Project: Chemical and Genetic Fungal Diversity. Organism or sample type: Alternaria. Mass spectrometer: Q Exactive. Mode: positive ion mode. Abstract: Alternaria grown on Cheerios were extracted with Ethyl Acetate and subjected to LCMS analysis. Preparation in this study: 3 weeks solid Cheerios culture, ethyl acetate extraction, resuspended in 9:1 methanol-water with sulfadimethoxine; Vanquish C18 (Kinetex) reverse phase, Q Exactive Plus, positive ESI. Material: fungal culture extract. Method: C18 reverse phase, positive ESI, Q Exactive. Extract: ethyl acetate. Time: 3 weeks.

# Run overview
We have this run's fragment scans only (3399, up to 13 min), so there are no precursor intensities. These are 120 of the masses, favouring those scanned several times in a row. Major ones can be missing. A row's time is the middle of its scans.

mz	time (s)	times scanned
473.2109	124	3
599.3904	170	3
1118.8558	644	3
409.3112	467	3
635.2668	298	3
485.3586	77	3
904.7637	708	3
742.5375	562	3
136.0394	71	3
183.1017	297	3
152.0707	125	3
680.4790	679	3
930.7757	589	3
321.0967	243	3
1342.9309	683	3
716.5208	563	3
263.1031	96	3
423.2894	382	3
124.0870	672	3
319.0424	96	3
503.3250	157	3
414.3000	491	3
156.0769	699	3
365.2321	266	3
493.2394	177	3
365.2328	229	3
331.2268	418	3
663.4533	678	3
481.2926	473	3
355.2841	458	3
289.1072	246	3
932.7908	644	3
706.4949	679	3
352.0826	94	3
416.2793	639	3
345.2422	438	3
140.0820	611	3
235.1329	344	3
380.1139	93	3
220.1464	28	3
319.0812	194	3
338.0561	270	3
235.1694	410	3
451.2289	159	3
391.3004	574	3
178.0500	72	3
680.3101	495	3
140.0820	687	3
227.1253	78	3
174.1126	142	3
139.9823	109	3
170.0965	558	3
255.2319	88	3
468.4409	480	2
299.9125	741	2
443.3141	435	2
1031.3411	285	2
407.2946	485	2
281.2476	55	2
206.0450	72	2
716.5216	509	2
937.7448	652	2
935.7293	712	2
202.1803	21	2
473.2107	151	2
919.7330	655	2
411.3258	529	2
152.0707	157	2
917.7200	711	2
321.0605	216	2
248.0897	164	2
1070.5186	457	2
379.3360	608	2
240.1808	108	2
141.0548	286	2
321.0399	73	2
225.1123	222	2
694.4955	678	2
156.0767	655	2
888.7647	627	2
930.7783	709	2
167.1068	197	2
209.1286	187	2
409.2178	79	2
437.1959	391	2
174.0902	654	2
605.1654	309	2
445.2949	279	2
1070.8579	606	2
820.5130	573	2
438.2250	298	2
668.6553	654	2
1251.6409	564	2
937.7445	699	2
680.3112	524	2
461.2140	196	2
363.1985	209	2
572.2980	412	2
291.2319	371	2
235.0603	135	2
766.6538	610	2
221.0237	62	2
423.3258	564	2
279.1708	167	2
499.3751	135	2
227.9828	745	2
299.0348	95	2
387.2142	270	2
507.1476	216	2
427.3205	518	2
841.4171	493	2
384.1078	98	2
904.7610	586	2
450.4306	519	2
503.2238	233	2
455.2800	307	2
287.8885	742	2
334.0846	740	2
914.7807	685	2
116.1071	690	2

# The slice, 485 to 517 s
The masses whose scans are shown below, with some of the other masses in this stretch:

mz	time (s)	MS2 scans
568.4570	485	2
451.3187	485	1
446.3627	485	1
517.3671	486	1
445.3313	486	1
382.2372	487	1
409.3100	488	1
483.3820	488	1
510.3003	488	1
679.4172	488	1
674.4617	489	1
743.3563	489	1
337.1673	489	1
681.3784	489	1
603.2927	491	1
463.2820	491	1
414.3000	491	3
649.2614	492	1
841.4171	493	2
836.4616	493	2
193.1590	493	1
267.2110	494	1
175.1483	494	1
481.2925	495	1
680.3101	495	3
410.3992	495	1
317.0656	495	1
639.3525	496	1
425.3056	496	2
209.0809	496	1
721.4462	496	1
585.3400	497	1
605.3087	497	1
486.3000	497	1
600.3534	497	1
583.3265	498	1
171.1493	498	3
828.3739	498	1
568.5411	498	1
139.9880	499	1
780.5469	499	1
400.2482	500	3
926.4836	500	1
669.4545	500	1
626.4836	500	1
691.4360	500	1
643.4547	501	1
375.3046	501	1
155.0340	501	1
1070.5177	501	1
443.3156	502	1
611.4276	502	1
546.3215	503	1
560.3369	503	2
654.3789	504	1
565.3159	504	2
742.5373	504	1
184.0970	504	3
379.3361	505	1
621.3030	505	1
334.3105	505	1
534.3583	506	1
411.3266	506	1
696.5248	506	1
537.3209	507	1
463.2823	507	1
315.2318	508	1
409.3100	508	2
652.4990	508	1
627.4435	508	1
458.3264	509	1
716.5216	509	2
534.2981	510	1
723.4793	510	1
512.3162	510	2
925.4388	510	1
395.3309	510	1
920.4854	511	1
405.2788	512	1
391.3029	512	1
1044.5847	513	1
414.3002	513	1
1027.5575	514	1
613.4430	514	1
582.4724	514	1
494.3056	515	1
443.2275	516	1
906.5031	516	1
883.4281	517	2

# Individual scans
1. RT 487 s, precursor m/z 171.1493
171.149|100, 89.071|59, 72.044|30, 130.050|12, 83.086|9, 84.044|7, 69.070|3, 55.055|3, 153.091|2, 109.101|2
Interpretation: Ion C9H19N2O+, likely [M+H]+ of C9H18N2O; structure open. Estimated probability 0.94.
Assigned peaks:
- 55.055 C4H7+
- 69.070 C5H9+
- 72.044 C3H6NO+
- 83.086 C6H11+
- 84.044 C4H6NO+
- 89.071 C3H9N2O+
- 171.149 C9H19N2O+ (precursor)
Candidates for C9H18N2O [M+H]+, with the chance of each:
- 14% 3-Cyclohexyl-1,1-dimethylurea, CN(C)C(=O)NC1CCCCC1
- 86% not listed

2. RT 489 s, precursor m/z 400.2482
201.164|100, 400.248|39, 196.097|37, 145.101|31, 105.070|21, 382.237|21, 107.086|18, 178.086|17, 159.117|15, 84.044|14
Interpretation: Tentative: Altersetin (C24H33NO4, [M+H]+), CC=CC=CC1C=CC2CC(C)CCC2C1(C)C(O)=C1C(=O)C(C(C)O)N=C1O, or a close isomer. Could also be CC=CC=CC1C=CC2CC(C)CCC2C1(C)C(=O)c1c(O)[nH]c(C(C)O)c1O.
Assigned peaks:
- 84.044 C4H6NO+
- 105.070 C8H9+
- 107.086 C8H11+
- 145.101 C11H13+
- 159.117 C12H15+
- 178.086 C10H12NO2+
- 196.097 C10H14NO3+
- 201.164 C15H21+
- 382.237 C24H32NO3+
- 400.248 C24H34NO4+ (precursor)

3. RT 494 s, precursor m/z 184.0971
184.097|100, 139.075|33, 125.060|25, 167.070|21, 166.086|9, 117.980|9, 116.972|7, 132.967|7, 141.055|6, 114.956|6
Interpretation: The ion is C9H14NO3+. Estimated probability 0.99.
Assigned peaks:
- 125.060 C7H9O2+
- 139.075 C8H11O2+
- 141.055 C7H9O3+
- 166.086 C9H12NO2+
- 167.070 C9H11O3+
- 184.097 C9H14NO3+ (precursor)

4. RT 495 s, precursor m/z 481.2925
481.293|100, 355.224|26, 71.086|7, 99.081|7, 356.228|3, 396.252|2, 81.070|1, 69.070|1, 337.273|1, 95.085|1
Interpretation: Ion C28H42NaO5+, likely [M+Na]+ of C28H42O5; structure open. Estimated probability 0.77.
Assigned peaks:
- 69.070 C5H9+
- 71.086 C5H11+
- 81.070 C6H9+
- 99.081 C6H11O+
- 355.224 C21H32NaO3+
- 481.293 C28H42NaO5+ (precursor)

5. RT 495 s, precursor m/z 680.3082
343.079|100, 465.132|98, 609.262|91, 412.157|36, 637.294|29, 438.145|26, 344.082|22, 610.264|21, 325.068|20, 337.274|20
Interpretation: Unassigned.

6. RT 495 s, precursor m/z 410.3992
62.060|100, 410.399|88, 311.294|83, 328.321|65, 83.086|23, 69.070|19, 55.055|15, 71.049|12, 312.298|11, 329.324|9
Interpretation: Level 3: NAE 24:1 | C26H51NO2 | [M+H]+.
Assigned peaks:
- 55.055 C4H7+
- 62.060 C2H8NO+
- 69.070 C5H9+
- 71.049 C4H7O+
- 83.086 C6H11+
- 311.294 C20H39O2+
- 328.321 C20H42NO2+
- 410.399 C26H52NO2+ (precursor)

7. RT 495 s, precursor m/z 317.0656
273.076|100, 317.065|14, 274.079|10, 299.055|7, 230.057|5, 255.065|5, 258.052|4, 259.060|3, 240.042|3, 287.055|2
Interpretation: The ion is C16H13O7+. Estimated probability 1.00.
Assigned peaks:
- 255.065 C15H11O4+
- 273.076 C15H13O5+
- 299.055 C16H11O6+
- 317.065 C16H13O7+ (precursor)

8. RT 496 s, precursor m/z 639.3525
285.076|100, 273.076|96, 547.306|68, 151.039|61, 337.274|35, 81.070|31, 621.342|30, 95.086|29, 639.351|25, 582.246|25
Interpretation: Ion formula probably C37H51O9+. Estimated probability 0.83.
Assigned peaks:
- 81.070 C6H9+
- 95.086 C7H11+
- 151.039 C8H7O3+
- 273.076 C15H13O5+
- 285.076 C16H13O5+
- 337.274 C21H37O3+
- 547.306 C34H43O6+
- 621.342 C37H49O8+
- 639.351 C37H51O9+ (precursor)

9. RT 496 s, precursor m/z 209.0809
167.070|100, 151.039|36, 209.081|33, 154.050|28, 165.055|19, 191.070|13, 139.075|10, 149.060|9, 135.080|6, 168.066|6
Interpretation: The ion is C11H13O4+. Estimated probability 1.00.
Assigned peaks:
- 135.080 C9H11O+
- 139.075 C8H11O2+
- 149.060 C9H9O2+
- 151.039 C8H7O3+
- 165.055 C9H9O3+
- 167.070 C9H11O3+
- 191.070 C11H11O3+
- 209.081 C11H13O4+ (precursor)

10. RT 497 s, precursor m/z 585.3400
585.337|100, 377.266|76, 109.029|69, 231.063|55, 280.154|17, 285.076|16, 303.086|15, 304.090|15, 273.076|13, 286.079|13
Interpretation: By mass alone: 109.029 C6H5O2+.

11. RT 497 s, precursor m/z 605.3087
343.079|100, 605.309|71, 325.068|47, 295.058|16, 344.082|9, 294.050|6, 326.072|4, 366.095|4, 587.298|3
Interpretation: Ion C34H46NaO8+, likely [M+Na]+ of C34H46O8; structure open. Estimated probability 0.99. Likely class: Benzene and substituted derivatives.
Assigned peaks:
- 295.058 C15H12NaO5+
- 325.068 C16H14NaO6+
- 343.079 C16H16NaO7+
- 605.309 C34H46NaO8+ (precursor)
Candidates for C34H46O8 [M+Na]+, with the chance of each:
- 14% CCCCCC=CCC=CCCCCCCCC(=O)OCc1cc(OC)cc(O)c1Oc1cc(C)cc(O)c1C(=O)O (in silico)
- 86% not listed

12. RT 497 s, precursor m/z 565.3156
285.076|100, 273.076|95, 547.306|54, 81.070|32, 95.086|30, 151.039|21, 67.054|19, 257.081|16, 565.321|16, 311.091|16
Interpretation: The ion is C34H45O7+. Estimated probability 0.97.
Assigned peaks:
- 67.054 C5H7+
- 81.070 C6H9+
- 95.086 C7H11+
- 151.039 C8H7O3+
- 257.081 C15H13O4+
- 273.076 C15H13O5+
- 285.076 C16H13O5+
- 311.091 C18H15O5+
- 547.306 C34H43O6+
- 565.321 C34H45O7+ (precursor)

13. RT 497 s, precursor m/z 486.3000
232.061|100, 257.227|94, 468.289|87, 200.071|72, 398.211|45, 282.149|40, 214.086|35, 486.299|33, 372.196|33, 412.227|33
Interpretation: Mass differences fit H2O to 468.289. Tentative formulas, best first: C24H44N3O5S+, score 0.14.

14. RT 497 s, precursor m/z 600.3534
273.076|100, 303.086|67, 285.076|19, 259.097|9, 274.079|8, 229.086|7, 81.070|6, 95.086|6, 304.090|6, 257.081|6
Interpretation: Comes out with scan 11, and together they fit one molecule, C34H46O8, as [M+Na]+ there and [M+NH4]+ here. The ion is then C34H50NO8+.
Assigned peaks:
- 81.070 C6H9+
- 95.086 C7H11+
- 229.086 C14H13O3+
- 257.081 C15H13O4+
- 259.097 C15H15O4+
- 273.076 C15H13O5+
- 285.076 C16H13O5+
- 303.086 C16H15O6+

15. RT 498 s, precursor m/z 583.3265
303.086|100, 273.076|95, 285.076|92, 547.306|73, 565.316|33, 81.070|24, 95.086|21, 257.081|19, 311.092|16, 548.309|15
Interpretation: Appears at about the same time as scan 11, and together they fit one molecule, C34H46O8, as [M+Na]+ there and [M+H]+ here. That would make the ion C34H47O8+.
Assigned peaks:
- 81.070 C6H9+
- 95.086 C7H11+
- 257.081 C15H13O4+
- 273.076 C15H13O5+
- 285.076 C16H13O5+
- 303.086 C16H15O6+
- 311.092 C18H15O5+
- 547.306 C34H43O6+
- 565.316 C34H45O7+

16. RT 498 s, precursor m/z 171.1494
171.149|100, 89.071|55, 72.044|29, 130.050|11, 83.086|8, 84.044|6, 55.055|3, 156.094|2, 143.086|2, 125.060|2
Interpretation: Ion C9H19N2O+, likely [M+H]+ of C9H18N2O; structure open. Estimated probability 0.94.
Assigned peaks:
- 55.055 C4H7+
- 72.044 C3H6NO+
- 83.086 C6H11+
- 84.044 C4H6NO+
- 89.071 C3H9N2O+
- 171.149 C9H19N2O+ (precursor)
Candidates for C9H18N2O [M+H]+, with the chance of each:
- 14% 3-Cyclohexyl-1,1-dimethylurea, CN(C)C(=O)NC1CCCCC1
- 86% not listed

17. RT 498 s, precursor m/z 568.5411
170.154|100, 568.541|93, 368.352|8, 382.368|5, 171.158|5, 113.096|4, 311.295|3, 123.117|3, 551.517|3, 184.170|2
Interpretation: Level 4: C34H69N3O3 | [M+H]+.
Assigned peaks:
- 113.096 C7H13O+
- 170.154 C10H20NO+
- 368.352 C23H46NO2+
- 382.368 C24H48NO2+
- 568.541 C34H70N3O3+ (precursor)

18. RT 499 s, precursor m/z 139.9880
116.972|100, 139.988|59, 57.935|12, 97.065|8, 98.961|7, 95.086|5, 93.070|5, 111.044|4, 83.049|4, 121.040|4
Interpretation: Likely inorganic or metal-containing ion. Estimated probability 0.80.

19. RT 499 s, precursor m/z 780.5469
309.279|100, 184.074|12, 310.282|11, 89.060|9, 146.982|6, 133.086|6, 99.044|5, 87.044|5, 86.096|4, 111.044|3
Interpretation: Ion C40H78NO13+, likely [M+NH4]+ of C40H74O13; structure open. A better scan would help confirm this. Estimated probability 0.76.
Assigned peaks:
- 87.044 C4H7O2+
- 89.060 C4H9O2+
- 99.044 C5H7O2+
- 133.086 C6H13O3+
- 309.279 C20H37O2+

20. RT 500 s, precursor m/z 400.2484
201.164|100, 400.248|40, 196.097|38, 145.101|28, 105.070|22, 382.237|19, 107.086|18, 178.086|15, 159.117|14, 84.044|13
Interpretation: [M+H]+, C24H33NO4, CC=CC=CC1C=CC2CC(C)CCC2C1(C)C(O)=C1C(=O)C(C(C)O)N=C1O, Altersetin [level 2] Could also be CC=CC=CC1C=CC2CC(C)CCC2C1(C)C(=O)c1c(O)[nH]c(C(C)O)c1O.
Assigned peaks:
- 84.044 C4H6NO+
- 105.070 C8H9+
- 107.086 C8H11+
- 145.101 C11H13+
- 159.117 C12H15+
- 178.086 C10H12NO2+
- 196.097 C10H14NO3+
- 201.164 C15H21+
- 382.237 C24H32NO3+
- 400.248 C24H34NO4+ (precursor)

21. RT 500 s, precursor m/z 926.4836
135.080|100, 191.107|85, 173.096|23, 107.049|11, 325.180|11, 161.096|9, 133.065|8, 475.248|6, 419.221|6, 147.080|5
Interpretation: [M+NH4]+ of C57H64O10; best candidate, uncertain: CC(C)(c1ccc(OCC(O)COc2ccc(C(C)(C)c3ccc(OCC4CO4)cc3)cc2)cc1)c1ccc(OCC(O)COc2ccc(C(C)(C)c3ccc(OCC4CO4)cc3)cc2)cc1. Estimated probability 0.65. Likely class: Benzene and substituted derivatives.
Assigned peaks:
- 107.049 C7H7O+
- 133.065 C9H9O+
- 135.080 C9H11O+
- 147.080 C10H11O+
- 161.096 C11H13O+
- 173.096 C12H13O+
- 191.107 C12H15O2+
- 325.180 C21H25O3+
- 419.221 C27H31O4+
- 475.248 C30H35O5+
Candidates for C57H64O10 [M+NH4]+, with the chance of each:
- 65% CC(C)(c1ccc(OCC(O)COc2ccc(C(C)(C)c3ccc(OCC4CO4)cc3)cc2)cc1)c1ccc(OCC(O)COc2ccc(C(C)(C)c3ccc(OCC4CO4)cc3)cc2)cc1
- 35% not listed

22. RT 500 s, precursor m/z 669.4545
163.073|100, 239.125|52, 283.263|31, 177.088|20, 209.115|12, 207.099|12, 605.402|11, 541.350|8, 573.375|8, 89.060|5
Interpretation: No annotation.

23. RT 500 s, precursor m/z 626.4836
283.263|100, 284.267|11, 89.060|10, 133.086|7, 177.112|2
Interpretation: Likely CCCCCCCCCCCCCCCC(=O)OCCOCCOCCOCCOCCOCCOCCOCCO or a close isomer (C32H64O10, [M+NH4]+). Estimated probability 0.79.
Assigned peaks:
- 89.060 C4H9O2+
- 133.086 C6H13O3+
- 283.263 C18H35O2+

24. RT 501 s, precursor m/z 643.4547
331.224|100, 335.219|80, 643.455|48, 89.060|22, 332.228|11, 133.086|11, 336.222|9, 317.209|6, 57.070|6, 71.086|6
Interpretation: Ion formula probably C39H63O7+. A better scan would help confirm this.

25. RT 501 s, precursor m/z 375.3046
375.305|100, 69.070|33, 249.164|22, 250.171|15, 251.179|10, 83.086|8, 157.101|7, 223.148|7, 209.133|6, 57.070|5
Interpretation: The ion is C28H39+. Estimated probability 1.00.
Assigned peaks:
- 57.070 C4H9+
- 69.070 C5H9+
- 83.086 C6H11+
- 157.101 C12H13+
- 209.133 C16H17+
- 223.148 C17H19+
- 249.164 C19H21+
- 250.171 C19H22+•
- 251.179 C19H23+
- 375.305 C28H39+ (precursor)

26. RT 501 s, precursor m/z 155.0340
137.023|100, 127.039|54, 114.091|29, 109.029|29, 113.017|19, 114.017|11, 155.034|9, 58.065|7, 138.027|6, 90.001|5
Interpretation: Ion C7H7O4+, likely [M+H]+ of C7H6O4; structure open. Estimated probability 0.98.
Assigned peaks:
- 109.029 C6H5O2+
- 127.039 C6H7O3+
- 137.023 C7H5O3+
- 155.034 C7H7O4+ (precursor)
Candidates for C7H6O4 [M+H]+, with the chance of each:
- 8% Xylaric acid, O=C(O)Cc1coccc1=O
- 5% 2,3-Dihydroxybenzoic acid, O=C(O)c1cccc(O)c1O
- 3% 3,7-Dihydroxytropolone, O=c1c(O)cccc(O)c1O
- 84% not listed

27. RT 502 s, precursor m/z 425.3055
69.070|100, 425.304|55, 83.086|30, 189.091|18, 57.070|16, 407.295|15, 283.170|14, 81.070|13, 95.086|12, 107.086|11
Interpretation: The ion is C28H41O3+. Estimated probability 0.99.
Assigned peaks:
- 57.070 C4H9+
- 69.070 C5H9+
- 81.070 C6H9+
- 83.086 C6H11+
- 95.086 C7H11+
- 107.086 C8H11+
- 189.091 C12H13O2+
- 283.170 C19H23O2+
- 407.295 C28H39O2+
- 425.304 C28H41O3+ (precursor)

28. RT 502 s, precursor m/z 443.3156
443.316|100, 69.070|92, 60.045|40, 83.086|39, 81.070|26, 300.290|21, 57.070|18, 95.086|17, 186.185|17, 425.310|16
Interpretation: The ion is C28H43O4+. Estimated probability 0.96.
Assigned peaks:
- 57.070 C4H9+
- 69.070 C5H9+
- 81.070 C6H9+
- 83.086 C6H11+
- 95.086 C7H11+
- 443.316 C28H43O4+ (precursor)

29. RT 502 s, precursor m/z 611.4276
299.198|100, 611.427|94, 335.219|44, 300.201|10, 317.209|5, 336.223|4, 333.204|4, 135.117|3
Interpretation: The ion is C36H60NaO6+. This ion alone may not settle the call. Estimated probability 0.95.
Assigned peaks:
- 299.198 C18H28NaO2+
- 317.209 C18H30NaO3+
- 335.219 C18H32NaO4+
- 611.427 C36H60NaO6+ (precursor)

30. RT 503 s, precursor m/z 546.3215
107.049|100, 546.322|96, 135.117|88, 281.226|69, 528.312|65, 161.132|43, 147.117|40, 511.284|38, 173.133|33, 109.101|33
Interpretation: The ion is C34H44NO5+. Estimated probability 0.93.
Assigned peaks:
- 107.049 C7H7O+
- 109.101 C8H13+
- 135.117 C10H15+
- 147.117 C11H15+
- 161.132 C12H17+
- 173.133 C13H17+
- 281.226 C21H29+
- 511.284 C34H39O4+
- 528.312 C34H42NO4+
- 546.322 C34H44NO5+ (precursor)

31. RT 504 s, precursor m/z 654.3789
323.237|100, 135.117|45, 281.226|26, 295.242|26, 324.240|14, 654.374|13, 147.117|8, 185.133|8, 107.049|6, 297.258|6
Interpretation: Tentative formulas, best first: C41H52NO6+, score 0.84. Assuming C41H52NO6+: fragments: 323.237 C23H31O+, 297.258 C22H33+, 295.242 C22H31+, 281.226 C21H29+, 185.133 C14H17+, 147.117 C11H15+, 135.117 C10H15+, 107.049 C7H7O+.

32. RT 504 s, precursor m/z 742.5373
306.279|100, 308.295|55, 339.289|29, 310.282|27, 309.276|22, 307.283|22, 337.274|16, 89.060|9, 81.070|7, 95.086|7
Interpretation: [M+H]+ of C41H76NO8P; a weak lead is LNAPE 18:1/N-18:2, CCCCCC=CCC=CCCCCCCCC(=O)NCCOP(=O)(O)OCC(O)COC(=O)CCCCCCCC=CCCCCCCCC or something close to it. Estimated probability 0.54.
Assigned peaks:
- 81.070 C6H9+
- 95.086 C7H11+
- 306.279 C20H36NO+
- 308.295 C20H38NO+
- 337.274 C21H37O3+
- 339.289 C21H39O3+

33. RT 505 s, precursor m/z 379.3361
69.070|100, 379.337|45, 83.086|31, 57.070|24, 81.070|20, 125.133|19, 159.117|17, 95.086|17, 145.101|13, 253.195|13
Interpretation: The ion is C28H43+. Estimated probability 1.00. Likely class: Steroids and steroid derivatives.
Assigned peaks:
- 57.070 C4H9+
- 69.070 C5H9+
- 81.070 C6H9+
- 83.086 C6H11+
- 95.086 C7H11+
- 125.133 C9H17+
- 145.101 C11H13+
- 159.117 C12H15+
- 253.195 C19H25+
- 379.337 C28H43+ (precursor)
Candidates, with the chance of each:
- 26% Ergosterol, CC(C)C(C)C=CC(C)C1CCC2C3=CC=C4CC(O)CCC4(C)C3CCC21C as [M+H-H2O]+
- 8% CC(C)C(C)C=CC(C)C1CCC2C3C(O)C=C4CC(O)CCC4(C)C3CCC12C as [M+H-2H2O]+
- 4% CC1=C(C=CC2=CCCC3(C)C2CCC3C(C)C=CC(C)C(C)C)CC(O)CC1 as [M+H-H2O]+
- 3% ergosta-7,22-diene-3beta,6beta-diol, CC(C)C(C)C=CC(C)C1CCC2C3=CC(O)C4CC(O)CCC4(C)C3CCC21C as [M+H-2H2O]+
- 59% not listed

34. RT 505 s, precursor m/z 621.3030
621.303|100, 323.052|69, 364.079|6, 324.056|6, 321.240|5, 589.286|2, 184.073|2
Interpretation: Tentative formulas, best first: C34H46NaO9+, score 0.67. If right, neutral C34H46O9, [M+Na]+. Assuming C34H46NaO9+: fragments: 323.052 C16H12NaO6+, 321.240 C18H34NaO3+.

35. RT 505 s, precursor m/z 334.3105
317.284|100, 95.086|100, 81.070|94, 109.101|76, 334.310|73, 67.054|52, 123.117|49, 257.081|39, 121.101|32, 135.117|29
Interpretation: The ion is C22H40NO+. Estimated probability 1.00.
Assigned peaks:
- 67.054 C5H7+
- 81.070 C6H9+
- 95.086 C7H11+
- 109.101 C8H13+
- 121.101 C9H13+
- 123.117 C9H15+
- 135.117 C10H15+
- 317.284 C22H37O+
- 334.310 C22H40NO+ (precursor)

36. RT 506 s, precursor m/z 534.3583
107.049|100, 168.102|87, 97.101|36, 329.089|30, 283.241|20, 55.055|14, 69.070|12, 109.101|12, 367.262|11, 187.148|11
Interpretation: Level 4: C34H48NO4+.
Assigned peaks:
- 55.055 C4H7+
- 69.070 C5H9+
- 97.101 C7H13+
- 107.049 C7H7O+
- 109.101 C8H13+
- 168.102 C9H14NO2+
- 187.148 C14H19+
- 283.241 C21H31+
- 367.262 C25H35O2+

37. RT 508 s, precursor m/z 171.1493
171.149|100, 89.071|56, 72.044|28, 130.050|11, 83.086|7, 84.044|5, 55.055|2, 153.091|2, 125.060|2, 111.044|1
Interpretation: Ion C9H19N2O+, likely [M+H]+ of C9H18N2O; structure open. Estimated probability 0.94.
Assigned peaks:
- 55.055 C4H7+
- 72.044 C3H6NO+
- 83.086 C6H11+
- 84.044 C4H6NO+
- 89.071 C3H9N2O+
- 171.149 C9H19N2O+ (precursor)
Candidates for C9H18N2O [M+H]+, with the chance of each:
- 14% 3-Cyclohexyl-1,1-dimethylurea, CN(C)C(=O)NC1CCCCC1
- 86% not listed

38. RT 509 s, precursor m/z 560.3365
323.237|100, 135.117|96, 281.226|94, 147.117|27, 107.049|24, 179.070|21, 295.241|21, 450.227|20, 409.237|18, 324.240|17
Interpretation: Ion formula probably C35H46NO5+. This ion alone may not settle the call. Estimated probability 0.71.
Assigned peaks:
- 107.049 C7H7O+
- 135.117 C10H15+
- 147.117 C11H15+
- 179.070 C10H11O3+
- 281.226 C21H29+
- 295.241 C22H31+
- 323.237 C23H31O+
- 409.237 C26H33O4+
- 450.227 C27H32NO5+

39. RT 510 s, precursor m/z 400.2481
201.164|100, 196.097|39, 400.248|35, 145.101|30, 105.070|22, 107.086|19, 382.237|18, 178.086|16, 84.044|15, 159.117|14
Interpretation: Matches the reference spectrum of Altersetin. Formula C24H33NO4, ion [M+H]+, structure CC=CC=CC1C=CC2CC(C)CCC2C1(C)C(O)=C1C(=O)C(C(C)O)N=C1O. The spectrum does not separate it from CC=CC=CC1C=CC2CC(C)CCC2C1(C)C(=O)c1c(O)[nH]c(C(C)O)c1O.
Assigned peaks:
- 84.044 C4H6NO+
- 105.070 C8H9+
- 107.086 C8H11+
- 145.101 C11H13+
- 159.117 C12H15+
- 178.086 C10H12NO2+
- 196.097 C10H14NO3+
- 201.164 C15H21+
- 382.237 C24H32NO3+
- 400.248 C24H34NO4+ (precursor)

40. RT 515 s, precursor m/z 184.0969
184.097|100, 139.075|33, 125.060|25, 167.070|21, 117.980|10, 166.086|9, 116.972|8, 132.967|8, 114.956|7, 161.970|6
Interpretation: The ion is C9H14NO3+. Estimated probability 0.99.
Assigned peaks:
- 125.060 C7H9O2+
- 139.075 C8H11O2+
- 166.086 C9H12NO2+
- 167.070 C9H11O3+
- 184.097 C9H14NO3+ (precursor)

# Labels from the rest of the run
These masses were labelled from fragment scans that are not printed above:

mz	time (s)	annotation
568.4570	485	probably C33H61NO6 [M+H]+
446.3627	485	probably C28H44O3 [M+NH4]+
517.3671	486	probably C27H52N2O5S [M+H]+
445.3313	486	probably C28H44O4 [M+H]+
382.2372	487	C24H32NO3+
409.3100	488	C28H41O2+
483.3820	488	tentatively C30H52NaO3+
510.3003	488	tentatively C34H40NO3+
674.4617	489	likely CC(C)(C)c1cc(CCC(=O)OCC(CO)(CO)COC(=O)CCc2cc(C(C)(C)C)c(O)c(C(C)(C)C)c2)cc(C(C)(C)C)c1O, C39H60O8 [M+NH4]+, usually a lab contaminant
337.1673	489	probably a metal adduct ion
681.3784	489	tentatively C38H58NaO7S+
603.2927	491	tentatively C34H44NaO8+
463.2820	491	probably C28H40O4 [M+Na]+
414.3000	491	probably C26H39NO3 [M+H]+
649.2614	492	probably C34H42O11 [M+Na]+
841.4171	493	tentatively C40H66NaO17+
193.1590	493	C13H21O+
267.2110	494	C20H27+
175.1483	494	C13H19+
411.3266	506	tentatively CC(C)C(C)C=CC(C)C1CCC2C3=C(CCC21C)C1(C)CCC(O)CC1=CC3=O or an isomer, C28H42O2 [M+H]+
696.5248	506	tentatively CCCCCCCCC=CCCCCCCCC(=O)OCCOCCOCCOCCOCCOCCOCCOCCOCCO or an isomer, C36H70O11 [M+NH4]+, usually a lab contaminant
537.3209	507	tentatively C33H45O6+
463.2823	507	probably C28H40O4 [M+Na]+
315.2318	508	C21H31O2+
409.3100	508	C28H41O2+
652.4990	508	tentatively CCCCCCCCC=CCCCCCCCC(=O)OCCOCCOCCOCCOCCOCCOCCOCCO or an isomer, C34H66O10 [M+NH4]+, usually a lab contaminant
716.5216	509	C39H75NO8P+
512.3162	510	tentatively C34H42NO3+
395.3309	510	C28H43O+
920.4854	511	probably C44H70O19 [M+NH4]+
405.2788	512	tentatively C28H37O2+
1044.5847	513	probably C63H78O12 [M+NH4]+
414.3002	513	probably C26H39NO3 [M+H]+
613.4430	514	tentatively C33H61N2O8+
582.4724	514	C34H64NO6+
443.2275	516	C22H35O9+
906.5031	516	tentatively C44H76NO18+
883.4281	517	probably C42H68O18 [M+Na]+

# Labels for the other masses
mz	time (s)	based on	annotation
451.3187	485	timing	probably [M+Na]+ of the molecule that gives 446.3627 (C28H44O3)
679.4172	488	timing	probably [M+Na]+ of the molecule that gives 674.4617 (C39H60O8), usually a lab contaminant
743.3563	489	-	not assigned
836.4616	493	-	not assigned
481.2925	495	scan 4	probably C28H42O5 [M+Na]+
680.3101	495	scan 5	not assigned
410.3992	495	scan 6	NAE 24:1, C26H51NO2 [M+H]+
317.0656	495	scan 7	C16H13O7+
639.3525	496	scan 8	tentatively C37H51O9+
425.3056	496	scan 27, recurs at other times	C28H41O3+ (perhaps background, or a peak's tail)
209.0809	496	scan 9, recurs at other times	C11H13O4+ (perhaps background, or a peak's tail)
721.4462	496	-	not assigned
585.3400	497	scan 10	not assigned
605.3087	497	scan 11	probably C34H46O8 [M+Na]+
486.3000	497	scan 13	not assigned
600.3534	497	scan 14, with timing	probably [M+NH4]+ of the molecule that gives 605.3087 (C34H46O8)
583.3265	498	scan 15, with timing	probably [M+H]+ of the molecule that gives 605.3087 (C34H46O8)
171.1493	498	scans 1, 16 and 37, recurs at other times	probably C9H18N2O [M+H]+ (perhaps background, or a peak's tail)
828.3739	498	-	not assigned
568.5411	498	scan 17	probably C34H69N3O3 [M+H]+
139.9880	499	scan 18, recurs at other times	probably an inorganic or metal-containing ion (perhaps background, or a peak's tail)
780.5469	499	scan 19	probably C40H74O13 [M+NH4]+
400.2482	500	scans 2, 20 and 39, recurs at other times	putatively Altersetin or an isomer, C24H33NO4 [M+H]+ (perhaps background, or a peak's tail)
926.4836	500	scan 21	tentatively CC(C)(c1ccc(OCC(O)COc2ccc(C(C)(C)c3ccc(OCC4CO4)cc3)cc2)cc1)c1ccc(OCC(O)COc2ccc(C(C)(C)c3ccc(OCC4CO4)cc3)cc2)cc1, C57H64O10 [M+NH4]+, usually a lab contaminant
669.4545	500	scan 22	not assigned
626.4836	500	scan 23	likely CCCCCCCCCCCCCCCC(=O)OCCOCCOCCOCCOCCOCCOCCOCCO or an isomer, C32H64O10 [M+NH4]+, usually a lab contaminant
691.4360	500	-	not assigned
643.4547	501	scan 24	tentatively C39H63O7+
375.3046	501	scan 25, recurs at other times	C28H39+ (perhaps background, or a peak's tail)
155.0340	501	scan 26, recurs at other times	probably C7H6O4 [M+H]+ (perhaps background, or a peak's tail)
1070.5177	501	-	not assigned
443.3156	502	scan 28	C28H43O4+
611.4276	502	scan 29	probably C36H60NaO6+
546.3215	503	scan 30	C34H44NO5+
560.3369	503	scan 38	tentatively C35H46NO5+
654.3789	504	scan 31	not assigned
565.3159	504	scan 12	C34H45O7+
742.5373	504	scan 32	tentatively LNAPE 18:1/N-18:2 or an isomer, C41H76NO8P [M+H]+
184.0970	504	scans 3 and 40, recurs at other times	C9H14NO3+ (perhaps background, or a peak's tail)
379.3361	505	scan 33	C28H43+
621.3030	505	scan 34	not assigned
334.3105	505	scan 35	C22H40NO+
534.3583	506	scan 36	C34H48NO4+
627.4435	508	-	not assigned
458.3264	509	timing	probably [M+NH4]+ of the molecule that gives 463.2823 (C28H40O4)
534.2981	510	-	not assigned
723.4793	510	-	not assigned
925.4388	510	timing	probably [M+Na]+ of the molecule that gives 920.4854 (C44H70O19)
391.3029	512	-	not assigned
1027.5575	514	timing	probably [M+H]+ of the molecule that gives 1044.5847 (C63H78O12)
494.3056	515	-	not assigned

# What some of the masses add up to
- At 485 s, 2 masses probably come from one molecule, C28H44O3: 446.3627 [M+NH4]+ and 451.3187 [M+Na]+.
- At 489 s, 2 masses probably come from one molecule, likely CC(C)(C)c1cc(CCC(=O)OCC(CO)(CO)COC(=O)CCc2cc(C(C)(C)C)c(O)c(C(C)(C)C)c2)cc(C(C)(C)C)c1O (C39H60O8), usually a lab contaminant: 674.4617 [M+NH4]+ and 679.4172 [M+Na]+.
- At 497 s, 3 masses probably come from one molecule, C34H46O8: 605.3087 [M+Na]+, 583.3265 [M+H]+ and 600.3534 [M+NH4]+.
- At 507 s, 2 masses probably come from one molecule, C28H40O4: 463.2823 [M+Na]+ and 458.3264 [M+NH4]+.
- At 511 s, 2 masses probably come from one molecule, C44H70O19: 920.4854 [M+NH4]+ and 925.4388 [M+Na]+.
- At 513 s, 2 masses probably come from one molecule, C63H78O12: 1044.5847 [M+NH4]+ and 1027.5575 [M+H]+.